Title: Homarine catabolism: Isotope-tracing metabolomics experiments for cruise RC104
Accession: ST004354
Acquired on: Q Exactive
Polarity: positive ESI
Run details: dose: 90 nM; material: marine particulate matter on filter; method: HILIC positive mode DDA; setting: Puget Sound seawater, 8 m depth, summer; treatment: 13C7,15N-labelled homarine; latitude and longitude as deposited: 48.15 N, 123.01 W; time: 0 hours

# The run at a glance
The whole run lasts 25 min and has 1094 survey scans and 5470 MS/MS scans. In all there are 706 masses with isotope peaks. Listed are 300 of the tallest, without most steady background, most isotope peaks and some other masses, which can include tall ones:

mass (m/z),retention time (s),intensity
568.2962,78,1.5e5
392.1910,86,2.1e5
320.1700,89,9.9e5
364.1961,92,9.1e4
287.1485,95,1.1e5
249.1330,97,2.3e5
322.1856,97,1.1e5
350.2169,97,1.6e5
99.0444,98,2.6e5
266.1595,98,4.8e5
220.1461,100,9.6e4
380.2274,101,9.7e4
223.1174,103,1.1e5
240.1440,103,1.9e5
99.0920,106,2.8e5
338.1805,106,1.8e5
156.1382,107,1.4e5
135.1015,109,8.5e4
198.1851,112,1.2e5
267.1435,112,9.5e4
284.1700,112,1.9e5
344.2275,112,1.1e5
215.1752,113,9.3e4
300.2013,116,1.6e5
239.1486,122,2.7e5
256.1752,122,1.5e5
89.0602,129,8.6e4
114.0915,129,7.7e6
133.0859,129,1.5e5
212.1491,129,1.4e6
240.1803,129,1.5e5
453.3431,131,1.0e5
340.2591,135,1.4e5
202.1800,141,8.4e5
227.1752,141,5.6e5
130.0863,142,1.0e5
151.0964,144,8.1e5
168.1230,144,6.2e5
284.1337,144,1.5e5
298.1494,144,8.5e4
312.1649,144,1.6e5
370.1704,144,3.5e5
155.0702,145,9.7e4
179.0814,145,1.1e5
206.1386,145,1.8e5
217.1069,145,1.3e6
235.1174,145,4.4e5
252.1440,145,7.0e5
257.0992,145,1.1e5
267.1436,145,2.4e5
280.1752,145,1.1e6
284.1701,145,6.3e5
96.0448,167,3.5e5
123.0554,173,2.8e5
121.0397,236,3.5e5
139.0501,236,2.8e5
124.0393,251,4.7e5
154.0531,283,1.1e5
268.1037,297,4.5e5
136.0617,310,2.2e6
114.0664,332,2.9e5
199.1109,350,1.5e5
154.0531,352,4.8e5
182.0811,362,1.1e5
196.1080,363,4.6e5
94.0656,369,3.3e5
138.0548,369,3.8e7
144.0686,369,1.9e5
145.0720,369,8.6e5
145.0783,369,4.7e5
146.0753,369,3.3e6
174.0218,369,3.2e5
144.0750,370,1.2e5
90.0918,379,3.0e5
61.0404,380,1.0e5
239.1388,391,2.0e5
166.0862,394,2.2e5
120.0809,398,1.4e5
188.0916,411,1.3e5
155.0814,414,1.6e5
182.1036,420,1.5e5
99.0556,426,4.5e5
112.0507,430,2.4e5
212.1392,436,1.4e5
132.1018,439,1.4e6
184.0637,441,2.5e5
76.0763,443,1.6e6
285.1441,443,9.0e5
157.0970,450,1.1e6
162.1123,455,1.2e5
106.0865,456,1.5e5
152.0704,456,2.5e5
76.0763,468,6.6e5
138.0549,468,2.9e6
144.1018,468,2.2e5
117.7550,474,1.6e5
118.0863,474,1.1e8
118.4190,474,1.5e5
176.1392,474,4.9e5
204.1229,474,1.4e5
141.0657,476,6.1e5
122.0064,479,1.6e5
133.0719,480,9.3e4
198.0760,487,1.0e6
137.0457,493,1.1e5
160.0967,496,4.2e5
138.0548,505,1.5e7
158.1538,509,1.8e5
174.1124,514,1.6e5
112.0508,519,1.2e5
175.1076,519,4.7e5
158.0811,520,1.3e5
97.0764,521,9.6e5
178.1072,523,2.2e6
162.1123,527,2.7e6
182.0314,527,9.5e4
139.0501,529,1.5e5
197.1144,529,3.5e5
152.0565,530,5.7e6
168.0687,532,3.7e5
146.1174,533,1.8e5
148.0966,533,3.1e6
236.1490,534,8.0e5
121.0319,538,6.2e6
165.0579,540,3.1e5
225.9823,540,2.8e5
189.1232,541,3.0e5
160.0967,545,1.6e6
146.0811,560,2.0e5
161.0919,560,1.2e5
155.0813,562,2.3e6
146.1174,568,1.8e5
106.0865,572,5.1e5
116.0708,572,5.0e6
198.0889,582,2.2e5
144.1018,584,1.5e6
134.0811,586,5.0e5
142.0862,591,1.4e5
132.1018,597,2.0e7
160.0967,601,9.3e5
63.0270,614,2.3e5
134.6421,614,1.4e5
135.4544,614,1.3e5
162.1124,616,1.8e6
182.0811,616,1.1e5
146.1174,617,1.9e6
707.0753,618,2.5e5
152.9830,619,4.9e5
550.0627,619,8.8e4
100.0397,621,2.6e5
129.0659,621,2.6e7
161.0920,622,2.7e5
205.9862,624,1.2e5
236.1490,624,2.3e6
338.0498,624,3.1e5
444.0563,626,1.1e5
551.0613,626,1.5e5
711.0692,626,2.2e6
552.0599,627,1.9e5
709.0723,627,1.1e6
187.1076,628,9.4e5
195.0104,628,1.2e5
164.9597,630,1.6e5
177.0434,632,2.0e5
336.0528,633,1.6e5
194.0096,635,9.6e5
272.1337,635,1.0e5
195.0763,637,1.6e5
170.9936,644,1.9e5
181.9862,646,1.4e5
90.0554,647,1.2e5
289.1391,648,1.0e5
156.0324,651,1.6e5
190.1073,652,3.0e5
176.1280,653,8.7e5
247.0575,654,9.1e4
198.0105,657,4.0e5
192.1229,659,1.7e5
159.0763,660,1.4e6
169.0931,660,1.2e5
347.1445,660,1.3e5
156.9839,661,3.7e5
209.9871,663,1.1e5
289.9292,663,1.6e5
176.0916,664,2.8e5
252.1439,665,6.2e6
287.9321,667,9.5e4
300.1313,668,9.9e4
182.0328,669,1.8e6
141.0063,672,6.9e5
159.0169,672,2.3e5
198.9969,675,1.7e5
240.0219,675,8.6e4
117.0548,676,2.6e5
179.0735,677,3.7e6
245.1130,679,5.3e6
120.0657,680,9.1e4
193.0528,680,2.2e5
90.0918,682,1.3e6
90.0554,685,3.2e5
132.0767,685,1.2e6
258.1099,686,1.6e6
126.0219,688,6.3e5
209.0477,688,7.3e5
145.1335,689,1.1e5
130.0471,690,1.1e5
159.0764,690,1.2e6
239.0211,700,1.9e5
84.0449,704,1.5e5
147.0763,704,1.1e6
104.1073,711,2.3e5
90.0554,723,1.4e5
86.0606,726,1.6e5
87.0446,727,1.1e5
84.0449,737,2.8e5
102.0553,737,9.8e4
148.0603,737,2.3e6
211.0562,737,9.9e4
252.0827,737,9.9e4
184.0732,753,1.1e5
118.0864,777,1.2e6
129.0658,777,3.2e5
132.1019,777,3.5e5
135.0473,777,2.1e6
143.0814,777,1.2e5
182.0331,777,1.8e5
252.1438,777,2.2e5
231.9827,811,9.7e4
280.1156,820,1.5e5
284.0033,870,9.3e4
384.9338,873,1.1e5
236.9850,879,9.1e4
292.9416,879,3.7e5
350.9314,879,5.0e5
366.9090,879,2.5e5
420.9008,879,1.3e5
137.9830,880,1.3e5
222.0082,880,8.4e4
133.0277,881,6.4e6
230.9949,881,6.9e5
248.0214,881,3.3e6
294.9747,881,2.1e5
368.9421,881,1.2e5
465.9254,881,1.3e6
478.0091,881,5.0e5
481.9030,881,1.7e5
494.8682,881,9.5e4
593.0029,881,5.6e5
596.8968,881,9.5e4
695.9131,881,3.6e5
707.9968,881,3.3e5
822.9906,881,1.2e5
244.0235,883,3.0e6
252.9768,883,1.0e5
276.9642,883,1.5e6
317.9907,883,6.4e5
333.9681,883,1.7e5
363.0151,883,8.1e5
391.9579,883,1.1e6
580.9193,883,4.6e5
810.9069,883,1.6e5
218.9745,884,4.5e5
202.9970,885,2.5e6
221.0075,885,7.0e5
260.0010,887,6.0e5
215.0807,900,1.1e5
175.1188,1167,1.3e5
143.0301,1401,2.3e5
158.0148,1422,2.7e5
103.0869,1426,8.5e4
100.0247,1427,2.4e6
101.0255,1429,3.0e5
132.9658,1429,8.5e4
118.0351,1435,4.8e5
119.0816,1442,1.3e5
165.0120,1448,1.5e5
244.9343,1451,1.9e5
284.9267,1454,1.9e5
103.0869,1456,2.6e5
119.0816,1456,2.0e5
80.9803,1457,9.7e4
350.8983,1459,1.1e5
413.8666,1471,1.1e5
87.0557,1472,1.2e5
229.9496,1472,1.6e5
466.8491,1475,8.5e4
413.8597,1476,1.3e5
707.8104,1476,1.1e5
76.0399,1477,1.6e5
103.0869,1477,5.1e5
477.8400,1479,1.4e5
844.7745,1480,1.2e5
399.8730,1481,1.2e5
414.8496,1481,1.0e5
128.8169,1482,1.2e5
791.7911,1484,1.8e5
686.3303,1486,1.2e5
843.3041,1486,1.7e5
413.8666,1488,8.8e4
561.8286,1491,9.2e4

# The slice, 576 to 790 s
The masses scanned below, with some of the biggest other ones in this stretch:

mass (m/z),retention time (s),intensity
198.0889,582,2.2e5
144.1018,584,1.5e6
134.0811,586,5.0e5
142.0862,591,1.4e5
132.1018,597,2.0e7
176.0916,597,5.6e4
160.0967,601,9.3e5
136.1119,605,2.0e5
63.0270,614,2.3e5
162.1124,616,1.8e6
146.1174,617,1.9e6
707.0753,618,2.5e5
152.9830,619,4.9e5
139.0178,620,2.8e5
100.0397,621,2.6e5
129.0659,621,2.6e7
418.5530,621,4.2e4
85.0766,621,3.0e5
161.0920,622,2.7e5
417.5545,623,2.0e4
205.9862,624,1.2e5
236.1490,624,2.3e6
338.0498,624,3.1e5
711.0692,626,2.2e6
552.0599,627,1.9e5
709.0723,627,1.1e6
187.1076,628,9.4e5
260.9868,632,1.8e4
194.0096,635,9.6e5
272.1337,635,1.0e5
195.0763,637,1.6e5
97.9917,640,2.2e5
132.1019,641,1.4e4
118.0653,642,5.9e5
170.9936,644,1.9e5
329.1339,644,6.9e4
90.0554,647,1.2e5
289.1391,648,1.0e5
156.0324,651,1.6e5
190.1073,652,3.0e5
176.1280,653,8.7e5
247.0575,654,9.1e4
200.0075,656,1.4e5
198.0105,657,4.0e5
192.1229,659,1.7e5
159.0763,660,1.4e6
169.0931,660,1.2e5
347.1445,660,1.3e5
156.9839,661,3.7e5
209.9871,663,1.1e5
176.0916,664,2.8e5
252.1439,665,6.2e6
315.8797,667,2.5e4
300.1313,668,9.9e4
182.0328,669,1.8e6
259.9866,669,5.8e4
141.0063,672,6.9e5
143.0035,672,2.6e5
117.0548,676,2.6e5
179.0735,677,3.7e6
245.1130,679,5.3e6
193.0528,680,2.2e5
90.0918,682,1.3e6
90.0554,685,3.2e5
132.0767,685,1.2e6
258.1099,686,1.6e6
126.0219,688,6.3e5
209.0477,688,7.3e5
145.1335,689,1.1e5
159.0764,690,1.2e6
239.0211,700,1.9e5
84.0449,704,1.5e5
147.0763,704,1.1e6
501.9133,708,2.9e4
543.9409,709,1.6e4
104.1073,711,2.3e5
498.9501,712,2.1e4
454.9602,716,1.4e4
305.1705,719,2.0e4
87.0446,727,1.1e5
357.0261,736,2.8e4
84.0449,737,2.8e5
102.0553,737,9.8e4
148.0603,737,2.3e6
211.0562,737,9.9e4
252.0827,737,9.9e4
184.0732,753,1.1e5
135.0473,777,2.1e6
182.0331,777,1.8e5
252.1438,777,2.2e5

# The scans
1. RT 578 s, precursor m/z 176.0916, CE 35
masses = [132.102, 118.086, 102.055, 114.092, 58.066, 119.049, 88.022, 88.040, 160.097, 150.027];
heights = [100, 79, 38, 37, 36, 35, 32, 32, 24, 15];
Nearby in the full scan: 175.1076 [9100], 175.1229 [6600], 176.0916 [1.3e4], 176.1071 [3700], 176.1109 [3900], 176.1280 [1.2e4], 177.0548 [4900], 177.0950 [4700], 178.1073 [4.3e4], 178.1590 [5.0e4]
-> Neutral losses: CO2 to 132.102. By mass alone: 160.097 C7H14NO3+, 132.102 C6H14NO2+, 118.086 C5H12NO2+, 114.092 C6H12NO+, 102.055 C4H8NO2+, 88.040 C3H6NO2+. No formula scored well. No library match. The spectrum may be mixed.

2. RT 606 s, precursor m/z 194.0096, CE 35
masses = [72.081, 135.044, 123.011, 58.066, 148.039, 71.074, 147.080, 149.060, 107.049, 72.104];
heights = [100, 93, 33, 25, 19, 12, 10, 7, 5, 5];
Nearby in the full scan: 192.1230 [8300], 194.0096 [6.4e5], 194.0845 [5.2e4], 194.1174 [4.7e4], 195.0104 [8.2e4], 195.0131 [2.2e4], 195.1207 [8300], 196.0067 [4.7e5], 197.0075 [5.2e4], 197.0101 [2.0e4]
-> No formula scored well. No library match.

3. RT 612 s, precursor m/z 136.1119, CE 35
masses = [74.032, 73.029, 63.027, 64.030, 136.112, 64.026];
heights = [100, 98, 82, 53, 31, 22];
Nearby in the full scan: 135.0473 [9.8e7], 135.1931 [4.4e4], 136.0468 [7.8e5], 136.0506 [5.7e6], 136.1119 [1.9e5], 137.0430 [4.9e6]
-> Ion formula probably C9H14N+. Some main peaks are unassigned, so the spectrum may be mixed. The spectrum may be mixed.

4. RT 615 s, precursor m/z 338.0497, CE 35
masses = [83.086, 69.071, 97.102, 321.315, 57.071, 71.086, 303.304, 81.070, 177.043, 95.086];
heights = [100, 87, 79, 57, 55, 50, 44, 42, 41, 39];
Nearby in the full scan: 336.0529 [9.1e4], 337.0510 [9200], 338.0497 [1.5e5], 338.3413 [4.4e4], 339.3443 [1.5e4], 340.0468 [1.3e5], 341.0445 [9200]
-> By mass alone: 97.102 C7H13+, 95.086 C7H11+, 83.086 C6H11+, 81.070 C6H9+, 71.086 C5H11+. No formula scored well. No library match.

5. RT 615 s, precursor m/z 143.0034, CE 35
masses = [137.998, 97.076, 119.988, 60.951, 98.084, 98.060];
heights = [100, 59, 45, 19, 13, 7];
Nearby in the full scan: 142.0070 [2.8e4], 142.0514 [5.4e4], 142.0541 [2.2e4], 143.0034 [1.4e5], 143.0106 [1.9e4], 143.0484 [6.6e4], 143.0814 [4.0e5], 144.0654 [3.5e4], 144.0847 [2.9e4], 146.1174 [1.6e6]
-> No formula scored well. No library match. The spectrum may be mixed.

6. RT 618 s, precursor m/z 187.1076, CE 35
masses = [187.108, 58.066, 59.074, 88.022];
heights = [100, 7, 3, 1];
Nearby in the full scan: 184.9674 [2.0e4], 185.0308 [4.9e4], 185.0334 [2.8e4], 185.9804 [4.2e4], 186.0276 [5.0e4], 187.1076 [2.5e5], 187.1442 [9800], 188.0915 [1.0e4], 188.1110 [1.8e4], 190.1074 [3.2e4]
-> Ion C8H15N2O3+, likely [M]+ of C8H15N2O3; structure open.
Assigned peaks: 58.066 = C3H8N+; 187.108 = C8H15N2O3+ precursor
Chance of each structure for C8H15N2O3 [M]+: C[N+](C)(C)N1C(=O)CCC1C(=O)O (in silico), p=0.16; other, p=0.84

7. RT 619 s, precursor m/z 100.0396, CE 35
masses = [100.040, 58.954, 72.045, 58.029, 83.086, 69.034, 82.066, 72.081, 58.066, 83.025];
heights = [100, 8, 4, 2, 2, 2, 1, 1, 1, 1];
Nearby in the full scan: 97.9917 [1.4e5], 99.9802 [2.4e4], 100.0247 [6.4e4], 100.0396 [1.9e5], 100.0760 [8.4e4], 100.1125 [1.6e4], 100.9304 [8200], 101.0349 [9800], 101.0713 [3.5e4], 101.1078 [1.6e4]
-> Composition C4H6NO2+; not identified further. Possibly formed in the source.

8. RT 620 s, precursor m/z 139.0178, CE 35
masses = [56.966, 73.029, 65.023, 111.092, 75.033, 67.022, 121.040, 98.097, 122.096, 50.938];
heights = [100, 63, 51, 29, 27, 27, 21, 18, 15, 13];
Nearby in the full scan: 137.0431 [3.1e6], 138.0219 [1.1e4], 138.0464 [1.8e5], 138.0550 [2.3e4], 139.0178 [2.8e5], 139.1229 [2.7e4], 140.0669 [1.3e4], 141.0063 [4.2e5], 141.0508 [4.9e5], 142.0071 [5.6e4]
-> Likely inorganic or metal-containing ion. This scan alone may not settle the call.

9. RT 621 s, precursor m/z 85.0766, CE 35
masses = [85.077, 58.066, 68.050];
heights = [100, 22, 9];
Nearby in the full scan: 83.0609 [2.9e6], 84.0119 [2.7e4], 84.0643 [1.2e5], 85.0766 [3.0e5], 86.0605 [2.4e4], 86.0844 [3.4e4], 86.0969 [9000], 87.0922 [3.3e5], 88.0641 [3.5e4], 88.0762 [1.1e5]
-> Ion C4H9N2+, likely [M+H]+ of C4H8N2; structure open.
Assigned peaks: 58.066 = C3H8N+ (loss of HCN); 68.050 = C4H6N+ (loss of NH3); 85.077 = C4H9N2+ precursor

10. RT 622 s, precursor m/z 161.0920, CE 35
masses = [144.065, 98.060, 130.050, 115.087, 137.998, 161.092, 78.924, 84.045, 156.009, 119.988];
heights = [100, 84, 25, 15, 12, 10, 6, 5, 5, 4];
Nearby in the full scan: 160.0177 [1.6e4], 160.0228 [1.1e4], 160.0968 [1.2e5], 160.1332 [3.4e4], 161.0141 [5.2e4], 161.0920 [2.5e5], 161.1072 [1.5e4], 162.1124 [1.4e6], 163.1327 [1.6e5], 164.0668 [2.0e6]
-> [M+H]+ of C6H12N2O3; best candidate, uncertain: 5-amino-2-(methylamino)-5-oxopentanoic acid, CNC(CCC(N)=O)C(=O)O. Likely class: Carboxylic acids and derivatives.
Assigned peaks: 84.045 = C4H6NO+ (loss of C2H7NO2); 98.060 = C5H8NO+ (loss of CH5NO2); 115.087 = C5H11N2O+ (loss of CH2O2); 130.050 = C5H8NO3+ (loss of CH5N); 144.065 = C6H10NO3+ (loss of NH3); 161.092 = C6H13N2O3+ precursor
Chance of each structure for C6H12N2O3 [M+H]+: 5-amino-2-(methylamino)-5-oxopentanoic acid, CNC(CCC(N)=O)C(=O)O, p=0.68; other, p=0.32

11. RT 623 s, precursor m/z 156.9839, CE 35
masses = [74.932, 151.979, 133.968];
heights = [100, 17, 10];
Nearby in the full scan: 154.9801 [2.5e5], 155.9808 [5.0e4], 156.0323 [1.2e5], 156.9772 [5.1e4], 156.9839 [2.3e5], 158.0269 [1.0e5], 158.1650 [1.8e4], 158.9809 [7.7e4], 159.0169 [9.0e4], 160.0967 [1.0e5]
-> Likely inorganic or metal-containing ion.

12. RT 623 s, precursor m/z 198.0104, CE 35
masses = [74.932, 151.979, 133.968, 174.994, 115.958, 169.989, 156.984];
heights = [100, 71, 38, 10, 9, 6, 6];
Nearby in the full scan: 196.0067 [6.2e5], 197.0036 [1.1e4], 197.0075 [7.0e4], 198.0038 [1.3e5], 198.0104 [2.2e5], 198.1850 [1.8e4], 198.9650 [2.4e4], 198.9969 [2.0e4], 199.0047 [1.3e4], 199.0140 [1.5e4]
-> Likely inorganic or metal-containing ion.

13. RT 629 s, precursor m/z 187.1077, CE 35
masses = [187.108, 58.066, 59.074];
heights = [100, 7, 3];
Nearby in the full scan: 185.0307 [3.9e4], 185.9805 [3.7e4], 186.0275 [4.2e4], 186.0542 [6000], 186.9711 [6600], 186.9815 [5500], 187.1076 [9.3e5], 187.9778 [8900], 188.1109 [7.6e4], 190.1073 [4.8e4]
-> Ion C8H15N2O3+, likely [M]+ of C8H15N2O3; structure open.
Assigned peaks: 58.066 = C3H8N+; 187.108 = C8H15N2O3+ precursor
Chance of each structure for C8H15N2O3 [M]+: C[N+](C)(C)N1C(=O)CCC1C(=O)O (in silico), p=0.17; other, p=0.83

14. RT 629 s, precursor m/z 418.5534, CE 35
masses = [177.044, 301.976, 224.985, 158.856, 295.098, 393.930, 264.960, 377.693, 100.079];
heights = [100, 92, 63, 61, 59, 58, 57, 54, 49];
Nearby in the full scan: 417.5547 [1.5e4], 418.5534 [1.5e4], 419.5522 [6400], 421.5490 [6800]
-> Likely inorganic or metal-containing ion.

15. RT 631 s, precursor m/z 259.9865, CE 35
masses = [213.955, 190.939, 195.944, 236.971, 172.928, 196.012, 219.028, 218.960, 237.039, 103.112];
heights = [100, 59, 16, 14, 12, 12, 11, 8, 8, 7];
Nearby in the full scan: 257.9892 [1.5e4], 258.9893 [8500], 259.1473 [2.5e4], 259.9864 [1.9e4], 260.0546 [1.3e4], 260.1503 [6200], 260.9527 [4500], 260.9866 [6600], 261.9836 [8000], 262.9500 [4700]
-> Likely inorganic or metal-containing ion.

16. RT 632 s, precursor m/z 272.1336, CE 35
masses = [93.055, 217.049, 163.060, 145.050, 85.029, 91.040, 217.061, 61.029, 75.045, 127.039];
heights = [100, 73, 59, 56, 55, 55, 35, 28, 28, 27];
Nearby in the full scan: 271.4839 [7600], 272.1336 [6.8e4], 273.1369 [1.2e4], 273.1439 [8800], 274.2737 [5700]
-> [M+NH4]+ of C9H18O8; a weak lead is 2-(alpha-galactosyl)glycerol, OCC(CO)OC1OC(CO)C(O)C(O)C1O or something close to it. Likely class: Glycerolipids.
Assigned peaks: 61.029 = C2H5O2+; 75.045 = C3H7O2+; 85.029 = C4H5O2+; 91.040 = C3H7O3+; 93.055 = C3H9O3+; 127.039 = C6H7O3+; 145.050 = C6H9O4+; 163.060 = C6H11O5+

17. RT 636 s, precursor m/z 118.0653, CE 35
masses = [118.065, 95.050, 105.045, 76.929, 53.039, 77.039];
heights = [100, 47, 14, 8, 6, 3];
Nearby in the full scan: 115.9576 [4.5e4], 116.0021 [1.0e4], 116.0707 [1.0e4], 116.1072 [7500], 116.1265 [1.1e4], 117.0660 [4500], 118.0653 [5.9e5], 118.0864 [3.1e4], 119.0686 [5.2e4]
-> Ion formula probably C8H8N+.

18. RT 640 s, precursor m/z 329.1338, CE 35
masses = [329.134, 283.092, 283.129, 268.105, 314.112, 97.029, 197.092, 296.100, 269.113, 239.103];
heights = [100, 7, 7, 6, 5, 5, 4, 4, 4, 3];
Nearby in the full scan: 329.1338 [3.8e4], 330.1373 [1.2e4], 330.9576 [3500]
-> Composition C14H21N2O7+; not identified further. Likely class: Carboxylic acids and derivatives.
Assigned peaks: 97.029 = C5H5O2+; 197.092 = C9H13N2O3+; 239.103 = C11H15N2O4+ (loss of C3H6O3); 268.105 = C12H16N2O5+•; 269.113 = C12H17N2O5+ (loss of C2H4O2); 283.129 = C13H19N2O5+ (loss of CH2O2); 296.100 = C13H16N2O6+•; 314.112 = C13H18N2O7+•; 329.134 = C14H21N2O7+ precursor

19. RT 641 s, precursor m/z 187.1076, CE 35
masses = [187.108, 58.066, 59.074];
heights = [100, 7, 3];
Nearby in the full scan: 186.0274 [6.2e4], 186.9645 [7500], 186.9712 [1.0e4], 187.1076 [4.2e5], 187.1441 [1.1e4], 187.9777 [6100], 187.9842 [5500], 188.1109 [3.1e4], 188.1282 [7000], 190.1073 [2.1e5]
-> Ion C8H15N2O3+, likely [M]+ of C8H15N2O3; structure open.
Assigned peaks: 58.066 = C3H8N+; 187.108 = C8H15N2O3+ precursor
Chance of each structure for C8H15N2O3 [M]+: C[N+](C)(C)N1C(=O)CCC1C(=O)O (in silico), p=0.17; other, p=0.83

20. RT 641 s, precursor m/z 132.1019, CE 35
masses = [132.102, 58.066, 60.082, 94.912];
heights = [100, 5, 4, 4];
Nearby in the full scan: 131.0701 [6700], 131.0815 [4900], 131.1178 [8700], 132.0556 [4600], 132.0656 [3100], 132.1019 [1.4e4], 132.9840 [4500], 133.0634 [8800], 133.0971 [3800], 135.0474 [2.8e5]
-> Ion C6H14NO2+, likely [M+H]+ of C6H13NO2; structure open.
Assigned peaks: 58.066 = C3H8N+ (loss of C3H6O2); 60.082 = C3H10N+ (loss of C3H4O2); 132.102 = C6H14NO2+ precursor
Chance of each structure: (2-hydroxy-3-oxopropyl)-trimethylazanium, C[N+](C)(C)CC(O)C=O as [M]+, p=0.06; 1-(dioxolan-4-yl)-N,N-dimethylmethanamine, CN(C)CC1COOC1 as [M+H]+, p=0.04; other, p=0.90

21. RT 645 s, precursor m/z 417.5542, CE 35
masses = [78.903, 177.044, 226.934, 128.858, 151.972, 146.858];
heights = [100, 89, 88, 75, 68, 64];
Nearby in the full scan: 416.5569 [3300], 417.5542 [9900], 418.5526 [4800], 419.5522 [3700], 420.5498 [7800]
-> Likely inorganic or metal-containing ion.

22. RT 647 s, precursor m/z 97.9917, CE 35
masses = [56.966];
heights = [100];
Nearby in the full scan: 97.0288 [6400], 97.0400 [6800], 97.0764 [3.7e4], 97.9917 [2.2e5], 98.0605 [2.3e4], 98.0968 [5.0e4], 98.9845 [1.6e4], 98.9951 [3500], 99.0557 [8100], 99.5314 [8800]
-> Likely inorganic or metal-containing ion.

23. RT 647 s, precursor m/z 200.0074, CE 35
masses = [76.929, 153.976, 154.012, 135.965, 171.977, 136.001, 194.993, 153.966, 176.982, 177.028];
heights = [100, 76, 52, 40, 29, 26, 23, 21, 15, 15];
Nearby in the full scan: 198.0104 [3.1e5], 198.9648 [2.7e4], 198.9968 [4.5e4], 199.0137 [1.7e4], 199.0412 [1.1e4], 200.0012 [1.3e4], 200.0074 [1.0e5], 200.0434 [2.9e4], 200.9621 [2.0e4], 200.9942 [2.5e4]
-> Likely inorganic or metal-containing ion.

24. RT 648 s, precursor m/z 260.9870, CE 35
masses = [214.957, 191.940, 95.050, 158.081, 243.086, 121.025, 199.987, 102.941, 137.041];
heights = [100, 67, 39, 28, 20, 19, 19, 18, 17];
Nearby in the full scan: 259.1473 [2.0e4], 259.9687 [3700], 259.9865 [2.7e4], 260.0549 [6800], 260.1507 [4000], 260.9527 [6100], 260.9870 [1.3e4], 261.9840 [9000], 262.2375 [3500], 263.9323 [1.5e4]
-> No formula scored well. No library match.

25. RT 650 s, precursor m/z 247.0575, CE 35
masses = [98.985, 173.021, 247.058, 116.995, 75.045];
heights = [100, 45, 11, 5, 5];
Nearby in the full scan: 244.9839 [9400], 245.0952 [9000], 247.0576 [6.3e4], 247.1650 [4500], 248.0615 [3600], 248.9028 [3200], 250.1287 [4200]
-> [M+H]+ of C6H15O8P, probably glycero-3-phospho-(1'-glycerol), O=P(O)(OCC(O)CO)OCC(O)CO.
Assigned peaks: 75.045 = C3H7O2+; 98.985 = H4O4P+; 173.021 = C3H10O6P+ (loss of C3H6O2); 247.058 = C6H16O8P+ precursor
Chance of each structure for C6H15O8P [M+H]+: glycero-3-phospho-(1'-glycerol), O=P(O)(OCC(O)CO)OCC(O)CO, p=0.72; O=P(O)(OCC(O)CO)OC(CO)CO, p=0.04; other, p=0.24

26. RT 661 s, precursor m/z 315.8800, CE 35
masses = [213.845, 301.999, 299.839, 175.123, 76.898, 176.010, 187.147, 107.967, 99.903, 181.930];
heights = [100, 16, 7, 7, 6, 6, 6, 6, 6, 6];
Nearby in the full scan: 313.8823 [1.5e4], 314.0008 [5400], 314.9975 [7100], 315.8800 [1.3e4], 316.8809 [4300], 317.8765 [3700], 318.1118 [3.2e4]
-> Likely inorganic or metal-containing ion.

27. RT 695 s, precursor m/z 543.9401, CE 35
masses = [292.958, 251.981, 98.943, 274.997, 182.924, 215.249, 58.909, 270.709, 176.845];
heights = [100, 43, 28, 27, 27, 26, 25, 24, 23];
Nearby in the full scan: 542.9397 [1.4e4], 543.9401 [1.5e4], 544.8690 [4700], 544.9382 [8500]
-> Likely inorganic or metal-containing ion.

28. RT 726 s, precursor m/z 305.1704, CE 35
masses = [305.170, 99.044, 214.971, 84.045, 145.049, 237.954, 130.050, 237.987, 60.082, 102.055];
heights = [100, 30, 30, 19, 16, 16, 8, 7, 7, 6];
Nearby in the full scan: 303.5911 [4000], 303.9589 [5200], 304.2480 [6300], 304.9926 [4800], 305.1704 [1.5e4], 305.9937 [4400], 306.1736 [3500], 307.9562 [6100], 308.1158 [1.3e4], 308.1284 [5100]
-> By mass alone: 130.050 C5H8NO3+, 102.055 C4H8NO2+, 99.044 C5H7O2+, 84.045 C4H6NO+. Commonly read as 84.045 (glutamate or glutamine fragment), though other structures fit. No formula scored well. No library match.

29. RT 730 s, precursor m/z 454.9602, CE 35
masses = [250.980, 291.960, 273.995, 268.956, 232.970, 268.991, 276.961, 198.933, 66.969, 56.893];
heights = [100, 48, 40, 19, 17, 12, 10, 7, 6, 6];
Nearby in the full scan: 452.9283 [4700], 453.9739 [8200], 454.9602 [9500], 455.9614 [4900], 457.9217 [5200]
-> Likely inorganic or metal-containing ion.

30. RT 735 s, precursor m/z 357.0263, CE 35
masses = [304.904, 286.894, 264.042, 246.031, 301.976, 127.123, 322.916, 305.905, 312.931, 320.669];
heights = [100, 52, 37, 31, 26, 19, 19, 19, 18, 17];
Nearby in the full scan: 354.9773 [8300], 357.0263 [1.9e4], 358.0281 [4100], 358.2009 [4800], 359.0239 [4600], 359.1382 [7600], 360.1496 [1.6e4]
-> Likely inorganic or metal-containing ion.

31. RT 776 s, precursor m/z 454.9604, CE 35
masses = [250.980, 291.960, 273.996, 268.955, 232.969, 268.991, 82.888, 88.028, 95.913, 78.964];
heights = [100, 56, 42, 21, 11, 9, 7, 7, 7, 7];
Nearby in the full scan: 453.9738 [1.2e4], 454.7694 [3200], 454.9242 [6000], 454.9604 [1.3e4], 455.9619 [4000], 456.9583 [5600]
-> Likely inorganic or metal-containing ion.

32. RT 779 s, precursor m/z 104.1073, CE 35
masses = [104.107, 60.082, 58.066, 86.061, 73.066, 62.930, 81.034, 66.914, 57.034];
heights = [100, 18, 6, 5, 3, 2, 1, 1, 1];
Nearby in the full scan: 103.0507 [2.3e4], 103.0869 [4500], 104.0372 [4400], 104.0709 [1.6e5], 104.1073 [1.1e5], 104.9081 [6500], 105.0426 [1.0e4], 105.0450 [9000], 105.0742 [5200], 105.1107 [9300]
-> [M]+ of C5H14NO; best candidate, uncertain: Choline, C[N+](C)(C)CCO. Likely class: Organonitrogen compounds. The spectrum may be mixed.
Assigned peaks: 57.034 = C3H5O+; 58.066 = C3H8N+ (loss of C2H6O); 60.082 = C3H10N+ (loss of C2H4O); 73.066 = C4H9O+ (loss of CH5N); 104.107 = C5H14NO+ precursor
Chance of each structure for C5H14NO [M]+: Choline, C[N+](C)(C)CCO, p=0.53; other, p=0.47

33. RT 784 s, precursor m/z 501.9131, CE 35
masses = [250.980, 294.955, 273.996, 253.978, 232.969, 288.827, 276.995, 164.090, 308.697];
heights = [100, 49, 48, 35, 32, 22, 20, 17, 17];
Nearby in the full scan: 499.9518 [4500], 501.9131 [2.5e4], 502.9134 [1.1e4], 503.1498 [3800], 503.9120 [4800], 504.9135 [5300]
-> Likely inorganic or metal-containing ion.

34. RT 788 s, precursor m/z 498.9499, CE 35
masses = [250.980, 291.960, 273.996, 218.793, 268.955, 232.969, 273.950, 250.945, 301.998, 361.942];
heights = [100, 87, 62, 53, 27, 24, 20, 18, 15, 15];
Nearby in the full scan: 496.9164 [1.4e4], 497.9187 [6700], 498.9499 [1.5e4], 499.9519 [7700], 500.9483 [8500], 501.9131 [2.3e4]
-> Likely inorganic or metal-containing ion.

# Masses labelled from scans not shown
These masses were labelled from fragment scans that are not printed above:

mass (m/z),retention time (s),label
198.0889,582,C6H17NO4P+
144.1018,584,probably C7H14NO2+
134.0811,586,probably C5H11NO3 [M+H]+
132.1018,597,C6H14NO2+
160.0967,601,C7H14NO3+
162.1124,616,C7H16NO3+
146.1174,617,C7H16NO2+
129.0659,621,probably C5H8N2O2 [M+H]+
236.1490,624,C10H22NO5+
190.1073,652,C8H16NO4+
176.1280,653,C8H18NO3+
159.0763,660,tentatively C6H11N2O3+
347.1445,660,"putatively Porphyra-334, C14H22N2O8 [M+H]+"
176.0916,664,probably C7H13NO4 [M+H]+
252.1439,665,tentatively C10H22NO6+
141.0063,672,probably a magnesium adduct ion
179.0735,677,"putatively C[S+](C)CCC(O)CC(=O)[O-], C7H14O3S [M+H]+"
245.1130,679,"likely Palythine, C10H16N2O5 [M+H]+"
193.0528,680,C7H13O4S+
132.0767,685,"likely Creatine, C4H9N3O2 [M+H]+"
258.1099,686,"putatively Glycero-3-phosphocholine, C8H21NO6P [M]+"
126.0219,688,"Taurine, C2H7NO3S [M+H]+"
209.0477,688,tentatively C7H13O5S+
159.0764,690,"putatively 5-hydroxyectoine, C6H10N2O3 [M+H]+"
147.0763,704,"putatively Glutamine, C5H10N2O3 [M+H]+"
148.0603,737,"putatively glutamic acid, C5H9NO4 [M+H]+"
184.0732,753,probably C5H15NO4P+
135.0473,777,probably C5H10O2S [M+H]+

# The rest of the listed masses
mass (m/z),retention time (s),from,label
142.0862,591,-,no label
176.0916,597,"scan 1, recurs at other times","no label (perhaps background, or a peak's tail)"
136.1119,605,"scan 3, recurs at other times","tentatively C9H14N+ (the spectrum may be mixed) (perhaps background, or a peak's tail)"
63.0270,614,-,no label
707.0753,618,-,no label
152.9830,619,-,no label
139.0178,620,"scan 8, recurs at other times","probably an inorganic or metal-containing ion (perhaps background, or a peak's tail)"
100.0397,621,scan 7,probably C4H6NO2+
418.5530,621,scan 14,probably an inorganic or metal-containing ion
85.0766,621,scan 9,probably C4H8N2 [M+H]+
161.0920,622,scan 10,"tentatively 5-amino-2-(methylamino)-5-oxopentanoic acid, C6H12N2O3 [M+H]+"
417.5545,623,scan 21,probably an inorganic or metal-containing ion
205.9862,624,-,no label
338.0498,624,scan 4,no label
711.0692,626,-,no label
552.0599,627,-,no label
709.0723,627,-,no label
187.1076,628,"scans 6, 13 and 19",probably C8H15N2O3 [M]+
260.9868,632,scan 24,no label
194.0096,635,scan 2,no label
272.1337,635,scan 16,"tentatively 2-(alpha-galactosyl)glycerol or an isomer, C9H18O8 [M+NH4]+"
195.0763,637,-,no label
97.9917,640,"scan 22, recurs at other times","probably an inorganic or metal-containing ion (perhaps background, or a peak's tail)"
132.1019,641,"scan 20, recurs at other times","probably C6H13NO2 [M+H]+ (perhaps background, or a peak's tail)"
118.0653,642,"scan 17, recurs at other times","tentatively C8H8N+ (perhaps background, or a peak's tail)"
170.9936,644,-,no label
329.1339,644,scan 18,C14H21N2O7+
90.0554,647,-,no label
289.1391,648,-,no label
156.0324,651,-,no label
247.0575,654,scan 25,"likely glycero-3-phospho-(1'-glycerol), C6H15O8P [M+H]+"
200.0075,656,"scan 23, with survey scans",probably an isotope peak of 198.0105
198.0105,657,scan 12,probably an inorganic or metal-containing ion
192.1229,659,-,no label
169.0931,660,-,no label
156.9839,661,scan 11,probably an inorganic or metal-containing ion
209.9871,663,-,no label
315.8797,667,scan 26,probably an inorganic or metal-containing ion
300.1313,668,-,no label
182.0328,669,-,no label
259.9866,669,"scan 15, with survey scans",probably an isotope peak of 257.9893
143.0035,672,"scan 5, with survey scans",probably an isotope peak of 141.0063
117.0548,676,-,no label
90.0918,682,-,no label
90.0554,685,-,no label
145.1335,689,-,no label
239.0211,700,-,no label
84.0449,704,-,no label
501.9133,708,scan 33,probably an inorganic or metal-containing ion
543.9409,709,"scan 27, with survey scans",probably an isotope peak of 542.9399
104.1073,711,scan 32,"tentatively Choline, C5H14NO [M]+ (the spectrum may be mixed)"
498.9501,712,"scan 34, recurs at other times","probably an inorganic or metal-containing ion (perhaps background, or a peak's tail)"
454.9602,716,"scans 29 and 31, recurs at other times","probably an inorganic or metal-containing ion (perhaps background, or a peak's tail)"
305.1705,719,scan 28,no label
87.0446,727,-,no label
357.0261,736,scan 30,probably an inorganic or metal-containing ion
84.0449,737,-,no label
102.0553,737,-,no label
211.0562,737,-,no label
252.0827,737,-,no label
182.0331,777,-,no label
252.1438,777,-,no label